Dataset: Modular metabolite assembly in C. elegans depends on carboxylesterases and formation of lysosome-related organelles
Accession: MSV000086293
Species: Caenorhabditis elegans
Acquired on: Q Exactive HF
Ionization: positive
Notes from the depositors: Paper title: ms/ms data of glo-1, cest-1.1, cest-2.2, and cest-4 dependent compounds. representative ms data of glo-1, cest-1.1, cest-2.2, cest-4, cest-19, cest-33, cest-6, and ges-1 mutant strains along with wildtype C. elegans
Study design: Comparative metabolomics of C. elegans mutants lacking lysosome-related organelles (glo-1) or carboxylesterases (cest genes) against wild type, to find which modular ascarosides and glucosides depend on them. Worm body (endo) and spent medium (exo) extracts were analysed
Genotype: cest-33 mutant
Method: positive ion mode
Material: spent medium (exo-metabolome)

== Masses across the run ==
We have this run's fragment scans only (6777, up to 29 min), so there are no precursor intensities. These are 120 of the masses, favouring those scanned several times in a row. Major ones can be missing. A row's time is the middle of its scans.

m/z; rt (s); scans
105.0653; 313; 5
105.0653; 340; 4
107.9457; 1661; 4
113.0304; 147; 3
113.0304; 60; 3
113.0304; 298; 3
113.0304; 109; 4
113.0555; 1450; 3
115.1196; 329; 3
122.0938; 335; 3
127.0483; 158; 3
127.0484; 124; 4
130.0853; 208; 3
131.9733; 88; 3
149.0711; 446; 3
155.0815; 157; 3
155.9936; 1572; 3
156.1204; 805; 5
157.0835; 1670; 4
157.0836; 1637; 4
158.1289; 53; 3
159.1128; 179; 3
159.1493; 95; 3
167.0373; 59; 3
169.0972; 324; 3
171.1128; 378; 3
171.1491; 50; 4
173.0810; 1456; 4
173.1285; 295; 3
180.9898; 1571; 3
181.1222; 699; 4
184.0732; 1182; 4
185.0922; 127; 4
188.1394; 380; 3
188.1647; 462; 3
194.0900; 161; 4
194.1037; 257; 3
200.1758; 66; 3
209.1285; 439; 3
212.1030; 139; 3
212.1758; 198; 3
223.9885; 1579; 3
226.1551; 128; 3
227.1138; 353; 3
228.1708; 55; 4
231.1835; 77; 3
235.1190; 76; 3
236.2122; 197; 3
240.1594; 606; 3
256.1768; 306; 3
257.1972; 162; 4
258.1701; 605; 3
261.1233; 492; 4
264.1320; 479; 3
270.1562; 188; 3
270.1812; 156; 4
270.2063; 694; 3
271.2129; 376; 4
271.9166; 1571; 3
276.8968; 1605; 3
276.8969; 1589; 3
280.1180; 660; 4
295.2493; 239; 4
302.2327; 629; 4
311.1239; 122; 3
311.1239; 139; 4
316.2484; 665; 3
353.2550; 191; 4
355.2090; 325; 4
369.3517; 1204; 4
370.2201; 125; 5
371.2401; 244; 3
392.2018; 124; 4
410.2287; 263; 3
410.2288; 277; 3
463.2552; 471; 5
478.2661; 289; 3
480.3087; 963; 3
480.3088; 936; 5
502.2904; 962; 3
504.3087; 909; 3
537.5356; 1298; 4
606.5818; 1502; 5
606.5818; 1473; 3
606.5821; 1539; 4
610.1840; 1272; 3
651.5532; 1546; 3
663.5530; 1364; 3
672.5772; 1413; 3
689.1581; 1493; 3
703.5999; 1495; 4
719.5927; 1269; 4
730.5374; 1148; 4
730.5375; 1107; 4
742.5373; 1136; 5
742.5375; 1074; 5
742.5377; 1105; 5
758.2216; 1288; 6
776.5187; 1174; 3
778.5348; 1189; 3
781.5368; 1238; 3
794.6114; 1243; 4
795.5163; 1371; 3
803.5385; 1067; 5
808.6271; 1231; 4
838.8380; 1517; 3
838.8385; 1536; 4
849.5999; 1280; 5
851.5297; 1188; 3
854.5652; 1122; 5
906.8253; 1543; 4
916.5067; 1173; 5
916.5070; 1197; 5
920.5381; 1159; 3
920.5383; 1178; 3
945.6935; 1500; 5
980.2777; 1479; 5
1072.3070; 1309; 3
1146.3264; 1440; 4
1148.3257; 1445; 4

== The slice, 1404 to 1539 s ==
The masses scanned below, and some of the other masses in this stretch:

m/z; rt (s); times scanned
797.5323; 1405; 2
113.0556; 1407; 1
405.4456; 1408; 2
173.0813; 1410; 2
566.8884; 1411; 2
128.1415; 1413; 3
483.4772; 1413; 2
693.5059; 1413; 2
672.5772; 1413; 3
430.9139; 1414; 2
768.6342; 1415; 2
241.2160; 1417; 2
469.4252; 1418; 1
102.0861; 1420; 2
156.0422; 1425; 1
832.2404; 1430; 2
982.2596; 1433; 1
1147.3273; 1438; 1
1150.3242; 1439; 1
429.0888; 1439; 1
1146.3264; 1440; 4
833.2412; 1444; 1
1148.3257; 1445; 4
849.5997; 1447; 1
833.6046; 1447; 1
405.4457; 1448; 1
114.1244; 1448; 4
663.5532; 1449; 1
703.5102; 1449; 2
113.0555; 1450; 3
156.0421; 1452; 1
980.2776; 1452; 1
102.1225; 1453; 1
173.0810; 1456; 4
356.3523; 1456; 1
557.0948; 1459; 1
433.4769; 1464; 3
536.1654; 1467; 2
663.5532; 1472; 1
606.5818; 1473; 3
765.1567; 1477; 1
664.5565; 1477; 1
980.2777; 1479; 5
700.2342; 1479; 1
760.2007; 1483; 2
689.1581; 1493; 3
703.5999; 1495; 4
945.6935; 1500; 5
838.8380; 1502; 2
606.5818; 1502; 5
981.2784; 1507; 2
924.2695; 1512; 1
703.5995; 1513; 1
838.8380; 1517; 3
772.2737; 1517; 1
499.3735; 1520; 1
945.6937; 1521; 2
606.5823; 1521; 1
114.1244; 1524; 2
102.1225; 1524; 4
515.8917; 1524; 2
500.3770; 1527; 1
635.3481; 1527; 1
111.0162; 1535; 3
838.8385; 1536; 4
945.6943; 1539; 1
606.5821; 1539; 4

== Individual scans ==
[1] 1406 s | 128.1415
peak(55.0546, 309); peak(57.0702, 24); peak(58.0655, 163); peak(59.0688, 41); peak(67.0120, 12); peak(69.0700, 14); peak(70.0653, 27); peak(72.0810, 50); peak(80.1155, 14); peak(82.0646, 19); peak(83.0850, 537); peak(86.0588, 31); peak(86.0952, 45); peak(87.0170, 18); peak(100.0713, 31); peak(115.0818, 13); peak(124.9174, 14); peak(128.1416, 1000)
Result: Small ions: 83.0850 C6H11+.

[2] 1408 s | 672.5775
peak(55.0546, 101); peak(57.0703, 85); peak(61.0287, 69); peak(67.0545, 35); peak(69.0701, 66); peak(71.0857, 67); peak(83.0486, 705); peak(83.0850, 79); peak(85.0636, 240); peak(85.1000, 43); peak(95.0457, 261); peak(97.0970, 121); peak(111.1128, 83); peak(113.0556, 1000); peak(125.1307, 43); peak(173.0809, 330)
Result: C39H78NO7+; most likely C39H74O7 as [M+NH4]+. No structure assigned. Much of the strong signal is not assigned to this ion.

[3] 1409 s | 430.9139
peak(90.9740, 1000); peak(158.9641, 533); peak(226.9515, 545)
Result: Likely salt cluster ion.

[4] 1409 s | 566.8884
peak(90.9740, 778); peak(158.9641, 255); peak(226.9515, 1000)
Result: Likely salt cluster ion.

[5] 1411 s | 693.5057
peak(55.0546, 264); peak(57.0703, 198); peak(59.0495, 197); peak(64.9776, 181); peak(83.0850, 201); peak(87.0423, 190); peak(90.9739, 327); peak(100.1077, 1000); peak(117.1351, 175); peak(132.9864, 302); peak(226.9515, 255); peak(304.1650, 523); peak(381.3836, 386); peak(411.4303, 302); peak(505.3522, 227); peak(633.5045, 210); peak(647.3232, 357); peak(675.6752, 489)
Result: Comes out with scan 2, and the two masses fit one molecule, C39H74O7, as [M+NH4]+ there and [M+K]+ here. That would make the ion C39H74KO7+.

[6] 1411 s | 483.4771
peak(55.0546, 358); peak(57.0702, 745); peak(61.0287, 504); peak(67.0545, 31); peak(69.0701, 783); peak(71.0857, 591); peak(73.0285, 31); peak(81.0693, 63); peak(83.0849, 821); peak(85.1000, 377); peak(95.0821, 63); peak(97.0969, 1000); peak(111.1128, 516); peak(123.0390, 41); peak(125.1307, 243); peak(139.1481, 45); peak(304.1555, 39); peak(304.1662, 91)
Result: C31H63O3+; most likely C31H62O3 as [M+H]+. No structure assigned.
Fragment ions: 55.0546 C4H7+; 57.0702 C4H9+; 61.0287 C2H5O2+; 69.0701 C5H9+; 71.0857 C5H11+; 81.0693 C6H9+; 83.0849 C6H11+; 85.1000 C6H13+; 139.1481 C10H19+
Possible structures for C31H62O3 [M+H]+ (probability): CC(=O)OCCCCCCCCCCCCCCCCCCCCCCCCCCCCCO (in silico) (14%); 3-hydroxy-2,4-dimethylheptacosyl acetate, CCCCCCCCCCCCCCCCCCCCCCCC(C)C(O)C(C)COC(C)=O (4%); something else (82%)

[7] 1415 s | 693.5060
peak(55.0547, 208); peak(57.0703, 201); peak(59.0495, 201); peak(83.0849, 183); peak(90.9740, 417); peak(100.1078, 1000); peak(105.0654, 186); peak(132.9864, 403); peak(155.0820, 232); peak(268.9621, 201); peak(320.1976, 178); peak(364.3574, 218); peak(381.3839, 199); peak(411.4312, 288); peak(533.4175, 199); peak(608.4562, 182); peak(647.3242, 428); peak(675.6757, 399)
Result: Appears at about the same time as scan 2, and the two masses fit one molecule, C39H74O7, as [M+NH4]+ there and [M+K]+ here. So this ion is probably C39H74KO7+.

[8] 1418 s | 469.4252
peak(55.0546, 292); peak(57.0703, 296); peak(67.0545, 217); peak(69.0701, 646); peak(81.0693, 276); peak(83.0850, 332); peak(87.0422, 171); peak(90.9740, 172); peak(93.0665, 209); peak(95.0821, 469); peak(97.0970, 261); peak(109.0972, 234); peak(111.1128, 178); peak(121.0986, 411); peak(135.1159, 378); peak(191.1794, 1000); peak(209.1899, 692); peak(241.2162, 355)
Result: C29H57O4+; most likely C29H56O4 as [M+H]+. No structure assigned.
Fragment ions: 55.0546 C4H7+; 57.0703 C4H9+; 67.0545 C5H7+; 69.0701 C5H9+; 81.0693 C6H9+; 83.0850 C6H11+; 135.1159 C10H15+; 191.1794 C14H23+; 209.1899 C14H25O+; 241.2162 C15H29O2+

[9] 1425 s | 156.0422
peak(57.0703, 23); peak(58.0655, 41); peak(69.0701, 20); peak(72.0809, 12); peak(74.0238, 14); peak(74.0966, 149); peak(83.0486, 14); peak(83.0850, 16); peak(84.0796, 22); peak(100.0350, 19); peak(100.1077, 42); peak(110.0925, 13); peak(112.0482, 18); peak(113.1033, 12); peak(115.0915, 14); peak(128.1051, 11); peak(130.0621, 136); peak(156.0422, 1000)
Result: Ion formula probably C5H11KNO2+. The call may need more than this one scan.

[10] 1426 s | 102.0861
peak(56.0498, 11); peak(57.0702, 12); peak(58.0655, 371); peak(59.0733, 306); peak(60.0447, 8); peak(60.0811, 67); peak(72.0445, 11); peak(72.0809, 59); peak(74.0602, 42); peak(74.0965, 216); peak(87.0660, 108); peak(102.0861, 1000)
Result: No annotation.

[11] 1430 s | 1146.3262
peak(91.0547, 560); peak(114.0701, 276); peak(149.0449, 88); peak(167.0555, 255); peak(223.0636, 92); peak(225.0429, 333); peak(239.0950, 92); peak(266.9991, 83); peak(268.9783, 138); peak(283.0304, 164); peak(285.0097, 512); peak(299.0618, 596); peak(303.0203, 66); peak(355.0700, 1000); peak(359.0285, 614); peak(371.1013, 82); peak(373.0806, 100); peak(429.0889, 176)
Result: Likely siloxane background ion.

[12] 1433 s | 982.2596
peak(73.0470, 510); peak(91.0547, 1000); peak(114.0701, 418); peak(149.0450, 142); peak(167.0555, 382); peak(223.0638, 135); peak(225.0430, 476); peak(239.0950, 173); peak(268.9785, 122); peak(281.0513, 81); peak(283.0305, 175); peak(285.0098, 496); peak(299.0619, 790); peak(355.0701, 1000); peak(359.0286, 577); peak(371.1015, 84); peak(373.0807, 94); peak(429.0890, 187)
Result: Likely siloxane background ion.

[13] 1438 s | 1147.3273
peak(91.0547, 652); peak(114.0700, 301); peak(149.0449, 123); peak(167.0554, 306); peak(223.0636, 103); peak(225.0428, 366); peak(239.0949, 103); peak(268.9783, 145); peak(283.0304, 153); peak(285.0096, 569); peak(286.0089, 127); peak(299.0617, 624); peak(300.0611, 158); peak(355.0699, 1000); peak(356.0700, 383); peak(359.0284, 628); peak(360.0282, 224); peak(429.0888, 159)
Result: Likely siloxane background ion.

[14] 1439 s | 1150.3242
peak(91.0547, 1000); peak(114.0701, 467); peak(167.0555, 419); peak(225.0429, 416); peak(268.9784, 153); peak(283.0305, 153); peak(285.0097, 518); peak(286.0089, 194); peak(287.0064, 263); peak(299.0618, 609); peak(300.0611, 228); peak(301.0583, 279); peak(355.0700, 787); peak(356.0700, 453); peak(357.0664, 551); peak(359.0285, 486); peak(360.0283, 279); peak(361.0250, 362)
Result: Likely siloxane background ion.

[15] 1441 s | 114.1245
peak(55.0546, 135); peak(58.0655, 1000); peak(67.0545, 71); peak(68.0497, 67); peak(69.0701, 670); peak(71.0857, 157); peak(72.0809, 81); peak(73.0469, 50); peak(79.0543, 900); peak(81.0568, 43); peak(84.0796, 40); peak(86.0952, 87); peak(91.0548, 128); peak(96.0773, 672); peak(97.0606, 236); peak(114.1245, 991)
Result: Unknown.

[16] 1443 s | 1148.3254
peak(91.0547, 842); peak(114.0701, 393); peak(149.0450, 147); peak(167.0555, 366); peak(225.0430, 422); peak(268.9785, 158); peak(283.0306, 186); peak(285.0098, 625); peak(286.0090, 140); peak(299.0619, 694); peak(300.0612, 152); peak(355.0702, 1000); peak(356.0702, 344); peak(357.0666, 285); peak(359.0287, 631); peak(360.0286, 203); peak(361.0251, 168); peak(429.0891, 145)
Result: Likely siloxane background ion.

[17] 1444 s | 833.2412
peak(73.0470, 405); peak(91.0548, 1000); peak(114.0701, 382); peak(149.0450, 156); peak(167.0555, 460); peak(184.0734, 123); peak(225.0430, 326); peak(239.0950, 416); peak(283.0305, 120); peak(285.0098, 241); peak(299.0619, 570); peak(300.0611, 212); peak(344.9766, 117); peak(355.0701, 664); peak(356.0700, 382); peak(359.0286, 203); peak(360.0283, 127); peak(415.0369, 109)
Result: Likely siloxane background ion.

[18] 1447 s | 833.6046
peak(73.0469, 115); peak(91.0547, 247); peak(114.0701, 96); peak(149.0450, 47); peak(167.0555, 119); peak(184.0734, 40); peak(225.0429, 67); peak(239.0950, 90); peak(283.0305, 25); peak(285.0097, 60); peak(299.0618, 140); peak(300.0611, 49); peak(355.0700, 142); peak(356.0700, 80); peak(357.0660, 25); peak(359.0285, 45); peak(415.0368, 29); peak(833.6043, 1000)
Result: Likely siloxane background ion.

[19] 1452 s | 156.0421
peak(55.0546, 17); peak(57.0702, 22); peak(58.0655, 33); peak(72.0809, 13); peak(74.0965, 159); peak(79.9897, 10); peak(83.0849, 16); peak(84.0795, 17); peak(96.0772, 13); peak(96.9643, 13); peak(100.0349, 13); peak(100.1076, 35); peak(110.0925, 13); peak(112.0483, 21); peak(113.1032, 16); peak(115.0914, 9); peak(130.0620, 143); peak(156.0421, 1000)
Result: Ion formula probably C5H11KNO2+. The call may need more than this one scan.

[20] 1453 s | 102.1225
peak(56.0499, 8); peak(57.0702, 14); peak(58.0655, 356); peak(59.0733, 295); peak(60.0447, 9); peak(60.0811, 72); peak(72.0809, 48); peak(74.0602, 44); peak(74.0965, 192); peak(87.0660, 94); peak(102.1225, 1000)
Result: No annotation.

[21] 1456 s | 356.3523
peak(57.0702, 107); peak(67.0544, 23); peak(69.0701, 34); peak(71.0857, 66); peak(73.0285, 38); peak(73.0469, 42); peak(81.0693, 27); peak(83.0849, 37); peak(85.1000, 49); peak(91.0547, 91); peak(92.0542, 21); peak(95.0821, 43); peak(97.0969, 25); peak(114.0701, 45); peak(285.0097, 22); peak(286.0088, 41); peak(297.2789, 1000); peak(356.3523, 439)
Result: Composition C22H46NO2+; not identified further.

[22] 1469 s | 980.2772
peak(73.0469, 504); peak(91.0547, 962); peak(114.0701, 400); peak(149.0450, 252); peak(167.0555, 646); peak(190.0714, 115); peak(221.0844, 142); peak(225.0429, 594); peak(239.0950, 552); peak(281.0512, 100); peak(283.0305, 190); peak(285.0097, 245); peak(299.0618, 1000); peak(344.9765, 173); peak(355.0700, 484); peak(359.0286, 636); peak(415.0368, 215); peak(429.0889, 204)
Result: Small ions: 167.0555 C6H7N4O2+, 149.0450 C6H5N4O+.

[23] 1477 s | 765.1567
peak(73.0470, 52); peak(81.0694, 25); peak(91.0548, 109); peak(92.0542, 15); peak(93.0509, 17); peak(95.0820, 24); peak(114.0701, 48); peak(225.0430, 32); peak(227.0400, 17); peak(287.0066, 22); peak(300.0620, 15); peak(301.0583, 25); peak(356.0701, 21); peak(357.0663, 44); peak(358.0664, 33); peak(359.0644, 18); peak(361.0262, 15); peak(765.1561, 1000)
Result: Small ions: 81.0694 C6H9+.

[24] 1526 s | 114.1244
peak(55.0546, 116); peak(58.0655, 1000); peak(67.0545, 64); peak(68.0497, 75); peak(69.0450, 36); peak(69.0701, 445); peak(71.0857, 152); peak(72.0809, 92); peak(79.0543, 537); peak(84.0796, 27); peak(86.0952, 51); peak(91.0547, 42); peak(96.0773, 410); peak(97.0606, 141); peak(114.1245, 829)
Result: No confident match or formula.

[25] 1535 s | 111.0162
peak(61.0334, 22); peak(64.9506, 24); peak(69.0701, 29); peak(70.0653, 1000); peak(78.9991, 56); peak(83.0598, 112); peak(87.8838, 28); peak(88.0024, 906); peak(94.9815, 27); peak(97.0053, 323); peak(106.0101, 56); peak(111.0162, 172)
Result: Not annotated.

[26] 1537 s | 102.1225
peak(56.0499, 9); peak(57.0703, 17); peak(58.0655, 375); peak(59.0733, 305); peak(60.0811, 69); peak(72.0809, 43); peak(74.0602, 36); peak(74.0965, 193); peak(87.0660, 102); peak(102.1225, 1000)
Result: Unknown.

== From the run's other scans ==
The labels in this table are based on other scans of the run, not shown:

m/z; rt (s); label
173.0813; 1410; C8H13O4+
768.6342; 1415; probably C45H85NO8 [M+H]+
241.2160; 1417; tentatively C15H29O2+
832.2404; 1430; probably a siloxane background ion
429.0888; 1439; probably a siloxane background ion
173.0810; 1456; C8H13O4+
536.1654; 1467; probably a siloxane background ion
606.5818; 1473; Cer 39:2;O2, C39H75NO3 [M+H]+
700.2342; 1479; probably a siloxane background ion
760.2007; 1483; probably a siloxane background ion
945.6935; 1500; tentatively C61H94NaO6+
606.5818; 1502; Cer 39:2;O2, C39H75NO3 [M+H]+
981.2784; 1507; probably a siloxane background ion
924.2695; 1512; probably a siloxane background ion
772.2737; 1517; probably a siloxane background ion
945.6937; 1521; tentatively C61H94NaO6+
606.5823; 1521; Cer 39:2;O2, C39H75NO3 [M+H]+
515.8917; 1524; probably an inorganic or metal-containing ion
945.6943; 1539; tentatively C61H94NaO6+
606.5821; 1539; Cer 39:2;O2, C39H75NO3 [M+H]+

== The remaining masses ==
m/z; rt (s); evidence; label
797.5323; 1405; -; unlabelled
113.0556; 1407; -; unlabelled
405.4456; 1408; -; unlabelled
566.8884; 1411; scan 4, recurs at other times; probably a salt cluster ion (perhaps background, or a peak's tail)
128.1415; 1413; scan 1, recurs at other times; unlabelled (perhaps background, or a peak's tail)
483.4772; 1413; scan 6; probably C31H62O3 [M+H]+
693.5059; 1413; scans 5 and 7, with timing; probably [M+K]+ of the molecule that gives 672.5772 (C39H74O7)
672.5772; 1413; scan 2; probably C39H74O7 [M+NH4]+ (the spectrum may be mixed)
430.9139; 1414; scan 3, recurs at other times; probably a salt cluster ion (perhaps background, or a peak's tail)
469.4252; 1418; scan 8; probably C29H56O4 [M+H]+
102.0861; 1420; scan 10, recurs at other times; unlabelled (perhaps background, or a peak's tail)
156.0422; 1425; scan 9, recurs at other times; tentatively C5H11KNO2+ (perhaps background, or a peak's tail)
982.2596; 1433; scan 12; probably a siloxane background ion
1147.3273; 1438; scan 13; probably a siloxane background ion
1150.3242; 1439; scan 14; probably a siloxane background ion
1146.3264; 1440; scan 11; probably a siloxane background ion
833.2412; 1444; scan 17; probably a siloxane background ion
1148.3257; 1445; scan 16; probably a siloxane background ion
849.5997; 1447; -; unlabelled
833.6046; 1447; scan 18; probably a siloxane background ion
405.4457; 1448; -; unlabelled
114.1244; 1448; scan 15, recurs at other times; unlabelled (perhaps background, or a peak's tail)
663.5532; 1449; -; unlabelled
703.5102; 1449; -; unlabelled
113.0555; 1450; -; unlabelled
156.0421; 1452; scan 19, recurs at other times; tentatively C5H11KNO2+ (perhaps background, or a peak's tail)
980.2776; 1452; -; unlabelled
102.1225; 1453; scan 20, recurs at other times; unlabelled (perhaps background, or a peak's tail)
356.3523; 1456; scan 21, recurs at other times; probably C22H46NO2+ (perhaps background, or a peak's tail)
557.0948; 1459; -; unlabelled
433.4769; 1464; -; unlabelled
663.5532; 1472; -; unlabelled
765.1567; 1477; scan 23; unlabelled
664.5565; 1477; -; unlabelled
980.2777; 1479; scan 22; unlabelled
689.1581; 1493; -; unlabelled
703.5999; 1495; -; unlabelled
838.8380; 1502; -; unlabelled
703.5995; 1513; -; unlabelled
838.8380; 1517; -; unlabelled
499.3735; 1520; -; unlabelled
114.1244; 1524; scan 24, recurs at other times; unlabelled (perhaps background, or a peak's tail)
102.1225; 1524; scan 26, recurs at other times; unlabelled (perhaps background, or a peak's tail)
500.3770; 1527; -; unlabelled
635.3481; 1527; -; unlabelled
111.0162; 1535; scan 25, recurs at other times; unlabelled (perhaps background, or a peak's tail)
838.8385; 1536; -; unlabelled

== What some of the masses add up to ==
- At 1413 s, 2 masses probably come from one molecule, C39H74O7: 672.5772 [M+NH4]+ and 693.5059 [M+K]+.